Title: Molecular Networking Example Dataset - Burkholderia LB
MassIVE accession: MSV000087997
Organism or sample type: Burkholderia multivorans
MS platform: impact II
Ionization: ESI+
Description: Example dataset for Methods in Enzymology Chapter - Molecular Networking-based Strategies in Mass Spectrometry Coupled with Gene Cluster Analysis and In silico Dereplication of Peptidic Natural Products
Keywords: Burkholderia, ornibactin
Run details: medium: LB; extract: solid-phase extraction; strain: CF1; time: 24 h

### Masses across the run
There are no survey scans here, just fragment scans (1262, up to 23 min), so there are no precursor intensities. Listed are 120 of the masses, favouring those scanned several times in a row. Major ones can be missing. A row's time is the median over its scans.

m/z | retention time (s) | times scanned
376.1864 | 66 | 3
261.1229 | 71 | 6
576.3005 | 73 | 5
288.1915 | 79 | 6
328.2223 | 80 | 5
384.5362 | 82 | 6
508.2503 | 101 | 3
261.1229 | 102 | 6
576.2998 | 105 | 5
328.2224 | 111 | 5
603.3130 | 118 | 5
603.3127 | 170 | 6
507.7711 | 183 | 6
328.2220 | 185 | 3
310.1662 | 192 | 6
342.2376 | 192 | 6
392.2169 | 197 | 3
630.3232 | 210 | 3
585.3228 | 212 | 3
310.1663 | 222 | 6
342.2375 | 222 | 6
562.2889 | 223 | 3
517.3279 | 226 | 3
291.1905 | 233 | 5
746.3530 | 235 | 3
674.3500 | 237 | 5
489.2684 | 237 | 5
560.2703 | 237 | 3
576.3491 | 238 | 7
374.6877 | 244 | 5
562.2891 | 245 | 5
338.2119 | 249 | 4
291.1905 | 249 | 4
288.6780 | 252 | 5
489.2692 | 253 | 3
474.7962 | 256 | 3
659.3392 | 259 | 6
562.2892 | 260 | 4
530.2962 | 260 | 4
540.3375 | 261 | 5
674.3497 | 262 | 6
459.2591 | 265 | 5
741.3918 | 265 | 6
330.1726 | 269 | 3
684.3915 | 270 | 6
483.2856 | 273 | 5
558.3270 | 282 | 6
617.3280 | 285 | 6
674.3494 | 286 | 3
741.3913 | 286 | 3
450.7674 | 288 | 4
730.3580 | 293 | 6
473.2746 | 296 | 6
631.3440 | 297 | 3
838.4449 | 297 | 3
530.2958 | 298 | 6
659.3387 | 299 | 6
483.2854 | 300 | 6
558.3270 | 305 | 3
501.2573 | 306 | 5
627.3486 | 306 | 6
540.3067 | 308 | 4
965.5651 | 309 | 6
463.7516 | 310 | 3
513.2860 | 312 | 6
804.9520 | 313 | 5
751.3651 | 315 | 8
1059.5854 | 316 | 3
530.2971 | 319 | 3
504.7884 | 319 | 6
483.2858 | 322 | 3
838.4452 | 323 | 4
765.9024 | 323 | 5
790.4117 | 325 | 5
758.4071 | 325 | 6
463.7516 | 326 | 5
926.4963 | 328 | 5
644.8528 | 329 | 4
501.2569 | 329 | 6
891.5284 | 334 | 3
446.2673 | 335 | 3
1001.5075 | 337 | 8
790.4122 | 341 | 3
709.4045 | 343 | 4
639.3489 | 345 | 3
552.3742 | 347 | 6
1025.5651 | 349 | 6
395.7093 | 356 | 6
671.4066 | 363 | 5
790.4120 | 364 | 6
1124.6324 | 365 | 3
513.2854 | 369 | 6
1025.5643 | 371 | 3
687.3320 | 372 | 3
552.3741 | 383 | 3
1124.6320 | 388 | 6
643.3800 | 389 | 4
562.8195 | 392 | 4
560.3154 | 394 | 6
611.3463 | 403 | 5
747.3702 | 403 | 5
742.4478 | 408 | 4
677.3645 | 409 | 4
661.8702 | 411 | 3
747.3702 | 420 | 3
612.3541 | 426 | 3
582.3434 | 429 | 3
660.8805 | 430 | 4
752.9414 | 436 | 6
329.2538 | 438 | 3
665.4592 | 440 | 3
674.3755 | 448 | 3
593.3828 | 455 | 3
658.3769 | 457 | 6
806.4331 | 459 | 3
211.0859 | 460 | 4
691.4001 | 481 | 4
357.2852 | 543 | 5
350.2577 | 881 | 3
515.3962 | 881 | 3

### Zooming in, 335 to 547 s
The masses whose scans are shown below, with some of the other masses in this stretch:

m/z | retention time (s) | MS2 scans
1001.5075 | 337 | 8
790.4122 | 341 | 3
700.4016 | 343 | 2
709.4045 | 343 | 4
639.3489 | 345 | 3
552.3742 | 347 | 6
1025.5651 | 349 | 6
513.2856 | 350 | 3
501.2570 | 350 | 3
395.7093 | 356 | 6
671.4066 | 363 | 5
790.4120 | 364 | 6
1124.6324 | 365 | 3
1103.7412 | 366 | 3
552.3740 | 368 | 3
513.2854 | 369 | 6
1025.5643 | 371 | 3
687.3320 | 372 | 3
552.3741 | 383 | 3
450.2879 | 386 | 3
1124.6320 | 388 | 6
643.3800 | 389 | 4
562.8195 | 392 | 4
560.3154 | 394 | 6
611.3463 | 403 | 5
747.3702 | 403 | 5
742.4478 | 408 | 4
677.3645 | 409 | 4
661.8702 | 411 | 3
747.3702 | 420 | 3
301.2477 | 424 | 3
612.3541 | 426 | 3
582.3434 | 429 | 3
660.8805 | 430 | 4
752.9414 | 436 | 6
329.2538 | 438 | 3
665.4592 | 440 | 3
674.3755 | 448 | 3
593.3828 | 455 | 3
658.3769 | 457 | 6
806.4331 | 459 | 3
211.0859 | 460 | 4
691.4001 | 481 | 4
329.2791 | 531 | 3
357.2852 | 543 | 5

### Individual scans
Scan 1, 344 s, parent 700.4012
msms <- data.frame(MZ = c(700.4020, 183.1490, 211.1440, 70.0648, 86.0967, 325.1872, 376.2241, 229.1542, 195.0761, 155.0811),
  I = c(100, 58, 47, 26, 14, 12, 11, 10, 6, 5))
C35H54N7O8+; most likely C35H53N7O8 as [M+H]+. No structure assigned. A better scan would help confirm this.
Fragment ions: 700.4020 precursor; 229.1542 C11H21N2O3+; 211.1440 C11H19N2O2+; 195.0761 C9H11N2O3+; 155.0811 C7H11N2O2+; 86.0967 C5H12N+; 70.0648 C4H8N+

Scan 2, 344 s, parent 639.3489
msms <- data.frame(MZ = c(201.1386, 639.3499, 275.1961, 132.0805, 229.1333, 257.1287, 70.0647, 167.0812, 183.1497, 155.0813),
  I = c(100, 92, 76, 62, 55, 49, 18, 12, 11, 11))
C33H47N6O7+; most likely C33H46N6O7 as [M+H]+. No structure assigned. A better scan would help confirm this.
Fragment ions: 639.3499 precursor; 257.1287 C15H17N2O2+; 229.1333 C14H17N2O+; 201.1386 C13H17N2+; 167.0812 C8H11N2O2+; 155.0813 C7H11N2O2+; 132.0805 C9H10N+; 70.0647 C4H8N+

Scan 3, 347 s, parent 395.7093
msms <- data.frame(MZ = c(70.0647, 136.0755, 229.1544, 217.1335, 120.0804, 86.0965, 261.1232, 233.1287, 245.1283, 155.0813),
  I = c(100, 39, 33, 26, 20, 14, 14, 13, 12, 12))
Fragments with one fitting formula: 86.0965 C5H12N+, 70.0647 C4H8N+. Often a marker: 70.0647 (proline immonium); isomers are possible.

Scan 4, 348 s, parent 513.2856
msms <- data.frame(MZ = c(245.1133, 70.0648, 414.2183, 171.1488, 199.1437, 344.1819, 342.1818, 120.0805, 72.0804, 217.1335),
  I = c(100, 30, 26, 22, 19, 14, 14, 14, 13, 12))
Fragments with one fitting formula: 72.0804 C4H10N+, 70.0648 C4H8N+. Often a marker: 70.0648 (proline immonium); isomers are possible.

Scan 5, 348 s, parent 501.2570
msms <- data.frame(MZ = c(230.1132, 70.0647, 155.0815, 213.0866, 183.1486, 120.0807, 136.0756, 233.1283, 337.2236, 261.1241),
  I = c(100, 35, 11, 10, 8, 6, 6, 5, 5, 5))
Fragments with one fitting formula: 120.0807 C8H10N+, 70.0647 C4H8N+. Often a marker: 70.0647 (proline immonium); isomers are possible.

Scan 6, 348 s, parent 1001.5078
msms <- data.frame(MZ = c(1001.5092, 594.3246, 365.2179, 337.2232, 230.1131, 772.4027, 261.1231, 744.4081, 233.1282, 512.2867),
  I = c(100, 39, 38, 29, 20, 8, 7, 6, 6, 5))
Tentatively CCC(C)C(NC(=O)C1CCCN1C(=O)CNC(=O)C1CCCN1C(=O)C(Cc1ccccc1)NC(=O)C1CCCN1C(=O)C(N)Cc1ccc(O)cc1)C(=O)N1CCCC1C(=O)NC(CC(N)=O)C(=O)O or a related isomer (C50H68N10O12, [M+H]+). Likely class: Carboxylic acids and derivatives.
Chance of each structure for C50H68N10O12 [M+H]+: CCC(C)C(NC(=O)C1CCCN1C(=O)CNC(=O)C1CCCN1C(=O)C(Cc1ccccc1)NC(=O)C1CCCN1C(=O)C(N)Cc1ccc(O)cc1)C(=O)N1CCCC1C(=O)NC(CC(N)=O)C(=O)O (0.38); none of these (0.62)
Fragment ions: 1001.5092 precursor; 261.1231 C14H17N2O3+; 233.1282 C13H17N2O2+

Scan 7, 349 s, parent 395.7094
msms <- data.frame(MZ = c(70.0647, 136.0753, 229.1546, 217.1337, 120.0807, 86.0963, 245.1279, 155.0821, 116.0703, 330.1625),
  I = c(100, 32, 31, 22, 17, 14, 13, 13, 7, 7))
Fragments with one fitting formula: 120.0807 C8H10N+, 116.0703 C5H10NO2+, 86.0963 C5H12N+, 70.0647 C4H8N+. Often a marker: 120.0807 (phenylalanine immonium), 70.0647 (proline immonium); isomers are possible.

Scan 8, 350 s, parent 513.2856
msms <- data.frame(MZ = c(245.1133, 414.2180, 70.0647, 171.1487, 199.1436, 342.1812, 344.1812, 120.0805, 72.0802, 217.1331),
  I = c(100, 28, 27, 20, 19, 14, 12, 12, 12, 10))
Best ion formula, uncertain: C26H37N6O5+. The call may need more than this one scan.
Chance of each structure for C26H36N6O5 [M+H]+: Angiotensin I/II (5-8), CCC(C)C(N)C(=O)NC(Cc1cnc[nH]1)C(=O)N1CCCC1C(=O)NC(Cc1ccccc1)C(=O)O (0.34); CC(C)CC(N)C(=O)NC(Cc1cnc[nH]1)C(=O)N1CCCC1C(=O)NC(Cc1ccccc1)C(=O)O (in silico) (0.03); none of these (0.63)
Fragment ions: 217.1331 C13H17N2O+; 199.1436 C10H19N2O2+; 171.1487 C9H19N2O+; 120.0805 C8H10N+; 72.0802 C4H10N+; 70.0647 C4H8N+

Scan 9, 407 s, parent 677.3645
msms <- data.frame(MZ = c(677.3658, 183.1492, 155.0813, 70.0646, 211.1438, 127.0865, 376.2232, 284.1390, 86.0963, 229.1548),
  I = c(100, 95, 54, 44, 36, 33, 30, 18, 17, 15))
C36H49N6O7+; most likely C36H48N6O7 as [M+H]+. No structure assigned. Likely class: Polypeptides.
Chance of each structure for C36H48N6O7 [M+H]+: CC(C)CC(NC(=O)C1CCCN1C(=O)C(Cc1ccccc1)NC(=O)C1CCCN1C(=O)CN)C(=O)NC(Cc1ccccc1)C(=O)O (in silico) (0.11); CCC(C)C(NC(=O)C1CCCN1C(=O)C(Cc1ccccc1)NC(=O)C1CCCN1C(=O)CN)C(=O)NC(Cc1ccccc1)C(=O)O (in silico) (0.05); none of these (0.84)
Fragment ions: 677.3658 precursor; 284.1390 C16H18N3O2+; 229.1548 C11H21N2O3+; 211.1438 C11H19N2O2+; 155.0813 C7H11N2O2+; 127.0865 C6H11N2O+; 86.0963 C5H12N+; 70.0646 C4H8N+

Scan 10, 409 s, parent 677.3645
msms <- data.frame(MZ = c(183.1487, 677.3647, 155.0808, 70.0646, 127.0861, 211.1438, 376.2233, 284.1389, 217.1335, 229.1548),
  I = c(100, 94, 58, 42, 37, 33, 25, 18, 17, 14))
C36H49N6O7+; most likely C36H48N6O7 as [M+H]+. No structure assigned. Likely class: Polypeptides.
Chance of each structure for C36H48N6O7 [M+H]+: CC(C)CC(NC(=O)C1CCCN1C(=O)C(Cc1ccccc1)NC(=O)C1CCCN1C(=O)CN)C(=O)NC(Cc1ccccc1)C(=O)O (in silico) (0.11); CCC(C)C(NC(=O)C1CCCN1C(=O)C(Cc1ccccc1)NC(=O)C1CCCN1C(=O)CN)C(=O)NC(Cc1ccccc1)C(=O)O (in silico) (0.05); none of these (0.84)
Fragment ions: 677.3647 precursor; 284.1389 C16H18N3O2+; 229.1548 C11H21N2O3+; 217.1335 C13H17N2O+; 211.1438 C11H19N2O2+; 155.0808 C7H11N2O2+; 127.0861 C6H11N2O+; 70.0646 C4H8N+

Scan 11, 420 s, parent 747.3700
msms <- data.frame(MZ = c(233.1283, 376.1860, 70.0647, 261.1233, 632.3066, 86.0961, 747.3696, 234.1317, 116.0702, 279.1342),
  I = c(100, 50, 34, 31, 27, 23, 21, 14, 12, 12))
C39H51N6O9+; most likely C39H50N6O9 as [M+H]+. No structure assigned. Likely class: Polypeptides.
Chance of each structure for C39H50N6O9 [M+H]+: CC(C)CC(NC(=O)C(Cc1ccccc1)NC(=O)C1CCC(=O)N1)C(=O)N1CCCC1C(=O)NC(Cc1ccc(O)cc1)C(=O)N1CCCC1C(=O)O (in silico) (0.16); none of these (0.84)
Fragment ions: 747.3696 precursor; 632.3066 C34H42N5O7+; 261.1233 C14H17N2O3+; 233.1283 C13H17N2O2+; 116.0702 C5H10NO2+; 86.0961 C5H12N+; 70.0647 C4H8N+

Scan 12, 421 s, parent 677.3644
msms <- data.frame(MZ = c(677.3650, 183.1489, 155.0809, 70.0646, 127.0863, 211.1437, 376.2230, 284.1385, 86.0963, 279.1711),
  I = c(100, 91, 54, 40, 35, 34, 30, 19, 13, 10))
C36H49N6O7+; most likely C36H48N6O7 as [M+H]+. No structure assigned. Likely class: Polypeptides.
Chance of each structure for C36H48N6O7 [M+H]+: CC(C)CC(NC(=O)C1CCCN1C(=O)C(Cc1ccccc1)NC(=O)C1CCCN1C(=O)CN)C(=O)NC(Cc1ccccc1)C(=O)O (in silico) (0.11); CCC(C)C(NC(=O)C1CCCN1C(=O)C(Cc1ccccc1)NC(=O)C1CCCN1C(=O)CN)C(=O)NC(Cc1ccccc1)C(=O)O (in silico) (0.05); none of these (0.84)
Fragment ions: 677.3650 precursor; 284.1385 C16H18N3O2+; 211.1437 C11H19N2O2+; 155.0809 C7H11N2O2+; 127.0863 C6H11N2O+; 86.0963 C5H12N+; 70.0646 C4H8N+

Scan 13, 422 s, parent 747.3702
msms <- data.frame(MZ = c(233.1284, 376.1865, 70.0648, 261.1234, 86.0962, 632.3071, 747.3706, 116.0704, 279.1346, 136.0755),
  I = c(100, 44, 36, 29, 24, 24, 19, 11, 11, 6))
C39H51N6O9+; most likely C39H50N6O9 as [M+H]+. No structure assigned. Likely class: Polypeptides.
Chance of each structure for C39H50N6O9 [M+H]+: CC(C)CC(NC(=O)C(Cc1ccccc1)NC(=O)C1CCC(=O)N1)C(=O)N1CCCC1C(=O)NC(Cc1ccc(O)cc1)C(=O)N1CCCC1C(=O)O (in silico) (0.16); none of these (0.84)
Fragment ions: 747.3706 precursor; 632.3071 C34H42N5O7+; 261.1234 C14H17N2O3+; 233.1284 C13H17N2O2+; 136.0755 C8H10NO+; 116.0704 C5H10NO2+; 86.0962 C5H12N+; 70.0648 C4H8N+

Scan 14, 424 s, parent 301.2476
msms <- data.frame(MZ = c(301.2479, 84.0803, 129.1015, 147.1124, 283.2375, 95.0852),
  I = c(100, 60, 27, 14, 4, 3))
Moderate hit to Lys-C10:0, C(=O)(O)C(CCCCN)NC(=O)CCCCCCCCC; C16H32N2O3 as [M+H]+. The formula is firmer than the structure. The isomer C10:0 N-Acyl Lysine (CCCCCCCCCC(=O)NCCCCC(N)C(=O)O) fits about as well.
Fragment ions: 301.2479 precursor; 283.2375 C16H31N2O2+ (H2O lost); 147.1124 C6H15N2O2+; 129.1015 C6H13N2O+; 95.0852 C7H11+; 84.0803 C5H10N+

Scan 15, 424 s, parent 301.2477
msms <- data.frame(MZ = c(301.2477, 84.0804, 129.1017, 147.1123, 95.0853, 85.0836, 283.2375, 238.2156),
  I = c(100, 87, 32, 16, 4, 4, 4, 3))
Ion formula C16H33N2O3+; adduct and structure open. Likely class: Carboxylic acids and derivatives.
Fragment ions: 301.2477 precursor; 283.2375 C16H31N2O2+ (H2O lost); 147.1123 C6H15N2O2+; 129.1017 C6H13N2O+; 95.0853 C7H11+; 84.0804 C5H10N+

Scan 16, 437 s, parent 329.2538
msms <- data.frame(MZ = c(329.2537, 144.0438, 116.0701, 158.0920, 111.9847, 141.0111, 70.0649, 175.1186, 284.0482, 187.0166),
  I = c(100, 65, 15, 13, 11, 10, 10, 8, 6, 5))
C16H33N4O3+; most likely C16H32N4O3 as [M+H]+. No structure assigned. Likely class: Carboxylic acids and derivatives.
Chance of each structure for C16H32N4O3 [M+H]+: C10:0 N-Acyl Arginine, CCCCCCCCCC(=O)NC(CCCNC(=N)N)C(=O)O (in silico) (0.13); none of these (0.87)
Fragment ions: 329.2537 precursor; 175.1186 C6H15N4O2+; 158.0920 C6H12N3O2+; 144.0438 C9H6NO+; 116.0701 C5H10NO2+; 70.0649 C4H8N+

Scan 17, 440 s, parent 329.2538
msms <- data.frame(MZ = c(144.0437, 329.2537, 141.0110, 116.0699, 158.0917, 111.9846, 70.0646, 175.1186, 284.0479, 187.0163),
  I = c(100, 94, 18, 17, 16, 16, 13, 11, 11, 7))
C16H33N4O3+; most likely C16H32N4O3 as [M+H]+. No structure assigned. Likely class: Carboxylic acids and derivatives.
Chance of each structure for C16H32N4O3 [M+H]+: C10:0 N-Acyl Arginine, CCCCCCCCCC(=O)NC(CCCNC(=N)N)C(=O)O (in silico) (0.13); none of these (0.87)
Fragment ions: 329.2537 precursor; 175.1186 C6H15N4O2+; 158.0917 C6H12N3O2+; 144.0437 C9H6NO+; 116.0699 C5H10NO2+; 70.0646 C4H8N+

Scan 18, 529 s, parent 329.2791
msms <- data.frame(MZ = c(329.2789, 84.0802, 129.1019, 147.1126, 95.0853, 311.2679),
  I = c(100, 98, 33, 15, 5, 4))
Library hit: Lys-C12:0; C18H36N2O3; [M+H]+; C(CCCN)C(NC(=O)CCCCCCCCCCC)C(=O)O. Could also be Lauroyl Lysine. Compound class: Organic acids and derivatives / Carboxylic acids and derivatives.
Fragment ions: 329.2789 precursor; 311.2679 C18H35N2O2+ (H2O lost); 147.1126 C6H15N2O2+; 129.1019 C6H13N2O+; 95.0853 C7H11+; 84.0802 C5H10N+

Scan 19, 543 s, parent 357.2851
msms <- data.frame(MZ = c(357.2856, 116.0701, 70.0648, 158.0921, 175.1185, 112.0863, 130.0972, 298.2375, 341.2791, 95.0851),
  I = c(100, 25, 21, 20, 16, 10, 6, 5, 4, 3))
[M+H]+ of C18H36N4O3. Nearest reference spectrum Arg-C12:0, CCCCCCCCCCCC(=O)NC(CCCN=C(N)N)C(=O)O; the fit is partial, so an isomer is as likely. Chain isomers are possible. Belongs to Organic acids and derivatives / Carboxylic acids and derivatives.
Fragment ions: 357.2856 precursor; 298.2375 C17H32NO3+ (CH5N3 lost); 175.1185 C6H15N4O2+; 158.0921 C6H12N3O2+; 130.0972 C5H12N3O+; 116.0701 C5H10NO2+; 112.0863 C5H10N3+; 95.0851 C7H11+; 70.0648 C4H8N+

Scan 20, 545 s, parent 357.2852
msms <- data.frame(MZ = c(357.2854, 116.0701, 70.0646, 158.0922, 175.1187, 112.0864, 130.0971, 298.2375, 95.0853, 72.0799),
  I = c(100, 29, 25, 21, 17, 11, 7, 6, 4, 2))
[M+H]+ of C18H36N4O3. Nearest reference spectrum Arg-C12:0, O=C(O)C(CCCN=C(N)N)NC(=O)CCCCCCCCCCC; the fit is partial, so an isomer is as likely. Chain, branch and double-bond positions are not determined. Belongs to Carboxylic acids and derivatives.
Fragment ions: 357.2854 precursor; 298.2375 C17H32NO3+ (CH5N3 lost); 175.1187 C6H15N4O2+; 158.0922 C6H12N3O2+; 130.0971 C5H12N3O+; 116.0701 C5H10NO2+; 112.0864 C5H10N3+; 95.0853 C7H11+; 72.0799 C4H10N+; 70.0646 C4H8N+

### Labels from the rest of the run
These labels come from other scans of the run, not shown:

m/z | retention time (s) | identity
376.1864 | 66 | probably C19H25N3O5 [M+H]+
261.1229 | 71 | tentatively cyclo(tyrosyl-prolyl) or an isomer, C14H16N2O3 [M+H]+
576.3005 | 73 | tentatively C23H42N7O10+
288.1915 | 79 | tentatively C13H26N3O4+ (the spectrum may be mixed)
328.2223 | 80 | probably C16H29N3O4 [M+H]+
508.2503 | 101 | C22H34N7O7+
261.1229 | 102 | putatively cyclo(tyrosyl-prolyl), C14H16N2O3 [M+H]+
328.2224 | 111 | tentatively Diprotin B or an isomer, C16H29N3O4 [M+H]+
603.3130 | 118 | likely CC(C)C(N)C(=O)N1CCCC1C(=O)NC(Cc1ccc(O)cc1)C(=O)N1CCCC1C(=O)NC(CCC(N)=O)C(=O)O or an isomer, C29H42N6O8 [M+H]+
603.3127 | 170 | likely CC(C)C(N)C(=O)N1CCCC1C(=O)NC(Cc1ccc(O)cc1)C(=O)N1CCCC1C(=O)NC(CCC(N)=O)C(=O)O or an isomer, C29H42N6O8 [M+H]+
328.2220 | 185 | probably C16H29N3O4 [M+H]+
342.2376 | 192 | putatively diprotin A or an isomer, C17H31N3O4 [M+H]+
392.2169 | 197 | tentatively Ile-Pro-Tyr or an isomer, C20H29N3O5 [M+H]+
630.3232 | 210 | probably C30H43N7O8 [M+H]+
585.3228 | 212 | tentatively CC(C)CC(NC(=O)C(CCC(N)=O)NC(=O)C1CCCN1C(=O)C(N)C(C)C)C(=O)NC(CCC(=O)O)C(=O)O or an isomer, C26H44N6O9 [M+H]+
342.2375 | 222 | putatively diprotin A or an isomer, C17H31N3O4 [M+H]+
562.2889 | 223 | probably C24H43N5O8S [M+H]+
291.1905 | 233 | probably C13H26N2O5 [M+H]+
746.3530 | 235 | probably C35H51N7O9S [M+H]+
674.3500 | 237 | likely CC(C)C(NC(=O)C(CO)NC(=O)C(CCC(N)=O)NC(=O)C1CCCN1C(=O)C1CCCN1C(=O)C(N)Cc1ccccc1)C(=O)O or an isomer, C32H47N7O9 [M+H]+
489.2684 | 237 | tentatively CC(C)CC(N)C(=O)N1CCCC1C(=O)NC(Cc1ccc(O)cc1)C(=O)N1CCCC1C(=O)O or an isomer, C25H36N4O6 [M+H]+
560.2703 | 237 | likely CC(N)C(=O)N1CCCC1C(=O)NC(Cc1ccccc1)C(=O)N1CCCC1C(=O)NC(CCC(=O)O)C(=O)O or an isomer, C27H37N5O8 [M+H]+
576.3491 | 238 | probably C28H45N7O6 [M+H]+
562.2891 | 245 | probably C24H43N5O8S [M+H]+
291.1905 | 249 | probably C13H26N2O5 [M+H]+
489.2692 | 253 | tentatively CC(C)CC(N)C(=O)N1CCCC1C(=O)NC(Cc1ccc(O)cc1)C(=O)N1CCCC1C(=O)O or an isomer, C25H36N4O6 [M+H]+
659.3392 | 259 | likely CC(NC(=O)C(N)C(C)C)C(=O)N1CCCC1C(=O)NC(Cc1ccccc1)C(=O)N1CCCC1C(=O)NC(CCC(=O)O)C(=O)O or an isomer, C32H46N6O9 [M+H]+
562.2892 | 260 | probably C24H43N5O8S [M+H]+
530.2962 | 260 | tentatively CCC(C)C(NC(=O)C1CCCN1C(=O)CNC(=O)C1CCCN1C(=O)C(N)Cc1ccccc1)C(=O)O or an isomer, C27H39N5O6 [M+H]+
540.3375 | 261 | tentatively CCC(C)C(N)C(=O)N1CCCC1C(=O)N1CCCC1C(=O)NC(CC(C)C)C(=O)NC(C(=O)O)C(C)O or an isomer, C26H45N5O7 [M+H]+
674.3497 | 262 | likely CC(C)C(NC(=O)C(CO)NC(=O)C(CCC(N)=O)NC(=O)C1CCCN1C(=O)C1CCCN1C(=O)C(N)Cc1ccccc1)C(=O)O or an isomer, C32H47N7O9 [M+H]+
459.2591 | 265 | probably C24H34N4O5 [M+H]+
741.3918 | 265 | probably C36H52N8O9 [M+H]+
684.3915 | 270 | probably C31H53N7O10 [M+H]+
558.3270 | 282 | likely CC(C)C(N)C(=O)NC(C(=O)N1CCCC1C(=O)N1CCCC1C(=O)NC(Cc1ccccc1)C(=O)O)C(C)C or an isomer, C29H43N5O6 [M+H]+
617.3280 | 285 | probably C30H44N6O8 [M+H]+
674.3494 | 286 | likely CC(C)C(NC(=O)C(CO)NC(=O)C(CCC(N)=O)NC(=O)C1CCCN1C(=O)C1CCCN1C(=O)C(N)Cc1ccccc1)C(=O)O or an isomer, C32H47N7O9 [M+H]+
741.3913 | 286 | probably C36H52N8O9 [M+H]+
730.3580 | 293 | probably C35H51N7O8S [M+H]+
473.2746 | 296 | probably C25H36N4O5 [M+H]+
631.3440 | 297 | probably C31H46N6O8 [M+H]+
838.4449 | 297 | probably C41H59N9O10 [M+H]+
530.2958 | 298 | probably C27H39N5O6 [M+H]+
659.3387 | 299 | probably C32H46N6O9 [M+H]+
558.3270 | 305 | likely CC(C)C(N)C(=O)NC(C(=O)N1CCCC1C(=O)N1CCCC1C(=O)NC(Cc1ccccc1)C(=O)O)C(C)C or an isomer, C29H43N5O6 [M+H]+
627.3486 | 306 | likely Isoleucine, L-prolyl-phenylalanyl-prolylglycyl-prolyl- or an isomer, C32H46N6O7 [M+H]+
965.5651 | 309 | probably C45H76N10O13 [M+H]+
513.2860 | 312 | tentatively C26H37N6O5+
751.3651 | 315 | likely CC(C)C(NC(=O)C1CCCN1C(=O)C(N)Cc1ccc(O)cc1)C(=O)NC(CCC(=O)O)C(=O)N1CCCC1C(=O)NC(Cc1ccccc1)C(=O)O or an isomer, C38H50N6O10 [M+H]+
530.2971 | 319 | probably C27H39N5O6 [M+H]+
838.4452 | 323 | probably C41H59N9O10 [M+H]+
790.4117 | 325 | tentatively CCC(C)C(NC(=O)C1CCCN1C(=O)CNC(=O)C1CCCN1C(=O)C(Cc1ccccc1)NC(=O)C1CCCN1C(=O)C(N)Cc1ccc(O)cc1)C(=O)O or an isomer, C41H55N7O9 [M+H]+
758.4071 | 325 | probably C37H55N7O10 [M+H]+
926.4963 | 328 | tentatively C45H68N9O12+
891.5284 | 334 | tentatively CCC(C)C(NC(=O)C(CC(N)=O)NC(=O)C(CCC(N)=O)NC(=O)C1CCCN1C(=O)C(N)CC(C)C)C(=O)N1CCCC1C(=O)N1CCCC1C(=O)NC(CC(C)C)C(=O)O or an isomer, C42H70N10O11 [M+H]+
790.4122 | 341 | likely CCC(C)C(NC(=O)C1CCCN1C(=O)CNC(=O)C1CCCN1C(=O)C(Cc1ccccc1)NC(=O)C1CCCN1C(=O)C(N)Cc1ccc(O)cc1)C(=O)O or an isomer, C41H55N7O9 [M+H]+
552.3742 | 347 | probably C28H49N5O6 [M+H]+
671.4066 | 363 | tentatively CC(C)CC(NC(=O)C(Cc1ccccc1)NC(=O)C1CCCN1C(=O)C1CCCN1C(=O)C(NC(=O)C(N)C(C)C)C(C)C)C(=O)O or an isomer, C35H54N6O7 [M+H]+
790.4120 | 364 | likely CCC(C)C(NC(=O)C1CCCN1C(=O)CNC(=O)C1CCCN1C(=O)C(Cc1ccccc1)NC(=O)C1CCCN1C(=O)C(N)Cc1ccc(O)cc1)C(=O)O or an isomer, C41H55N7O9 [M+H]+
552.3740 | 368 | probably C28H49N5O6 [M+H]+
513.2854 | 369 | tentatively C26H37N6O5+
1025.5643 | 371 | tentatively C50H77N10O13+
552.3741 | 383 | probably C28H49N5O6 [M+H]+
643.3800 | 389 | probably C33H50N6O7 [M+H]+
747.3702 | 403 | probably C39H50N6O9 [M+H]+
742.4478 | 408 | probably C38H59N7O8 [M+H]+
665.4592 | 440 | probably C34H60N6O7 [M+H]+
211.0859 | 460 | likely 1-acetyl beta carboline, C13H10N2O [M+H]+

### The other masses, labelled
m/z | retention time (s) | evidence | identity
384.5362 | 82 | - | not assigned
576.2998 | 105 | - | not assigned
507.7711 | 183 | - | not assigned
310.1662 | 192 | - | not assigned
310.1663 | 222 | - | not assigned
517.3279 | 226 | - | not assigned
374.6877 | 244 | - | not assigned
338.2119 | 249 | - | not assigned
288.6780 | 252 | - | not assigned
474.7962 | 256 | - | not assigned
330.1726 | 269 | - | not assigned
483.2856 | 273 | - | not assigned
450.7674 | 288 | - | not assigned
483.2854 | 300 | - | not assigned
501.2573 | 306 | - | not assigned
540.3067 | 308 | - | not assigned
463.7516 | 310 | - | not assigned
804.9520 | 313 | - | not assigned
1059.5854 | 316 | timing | probably [2M+H]+ of the molecule that gives 530.2971 (C27H39N5O6)
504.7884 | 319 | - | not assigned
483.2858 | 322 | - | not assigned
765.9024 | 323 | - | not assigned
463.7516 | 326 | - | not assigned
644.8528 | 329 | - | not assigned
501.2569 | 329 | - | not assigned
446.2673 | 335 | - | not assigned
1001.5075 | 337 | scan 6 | tentatively CCC(C)C(NC(=O)C1CCCN1C(=O)CNC(=O)C1CCCN1C(=O)C(Cc1ccccc1)NC(=O)C1CCCN1C(=O)C(N)Cc1ccc(O)cc1)C(=O)N1CCCC1C(=O)NC(CC(N)=O)C(=O)O or an isomer, C50H68N10O12 [M+H]+
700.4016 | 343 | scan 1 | probably C35H53N7O8 [M+H]+
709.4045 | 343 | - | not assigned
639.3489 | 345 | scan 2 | probably C33H46N6O7 [M+H]+
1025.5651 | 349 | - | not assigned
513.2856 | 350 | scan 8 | tentatively C26H37N6O5+
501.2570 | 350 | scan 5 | not assigned
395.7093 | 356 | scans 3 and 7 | not assigned
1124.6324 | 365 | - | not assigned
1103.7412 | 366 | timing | probably [2M+H]+ of the molecule that gives 552.3740 (C28H49N5O6)
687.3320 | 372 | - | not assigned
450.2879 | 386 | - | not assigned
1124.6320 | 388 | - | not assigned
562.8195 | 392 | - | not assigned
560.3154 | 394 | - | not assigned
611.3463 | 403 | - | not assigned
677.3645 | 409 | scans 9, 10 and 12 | probably C36H48N6O7 [M+H]+
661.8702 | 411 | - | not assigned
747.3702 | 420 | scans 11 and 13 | probably C39H50N6O9 [M+H]+
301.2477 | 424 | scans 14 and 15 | tentatively Lys-C10:0 or an isomer, C16H32N2O3 [M+H]+
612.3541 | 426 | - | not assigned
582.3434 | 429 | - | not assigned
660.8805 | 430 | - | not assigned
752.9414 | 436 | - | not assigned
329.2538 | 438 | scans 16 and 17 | probably C16H32N4O3 [M+H]+
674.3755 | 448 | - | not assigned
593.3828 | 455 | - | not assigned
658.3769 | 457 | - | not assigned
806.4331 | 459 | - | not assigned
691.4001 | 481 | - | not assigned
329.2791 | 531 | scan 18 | putatively Lys-C12:0 or an isomer, C18H36N2O3 [M+H]+
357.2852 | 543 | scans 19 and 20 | tentatively Arg-C12:0 or an isomer, C18H36N4O3 [M+H]+
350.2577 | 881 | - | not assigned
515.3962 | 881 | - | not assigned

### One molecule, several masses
- At 319 s, 2 masses probably come from one molecule, C27H39N5O6: 530.2971 [M+H]+ and 1059.5854 [2M+H]+.
- At 368 s, 2 masses probably come from one molecule, C28H49N5O6: 552.3740 [M+H]+ and 1103.7412 [2M+H]+.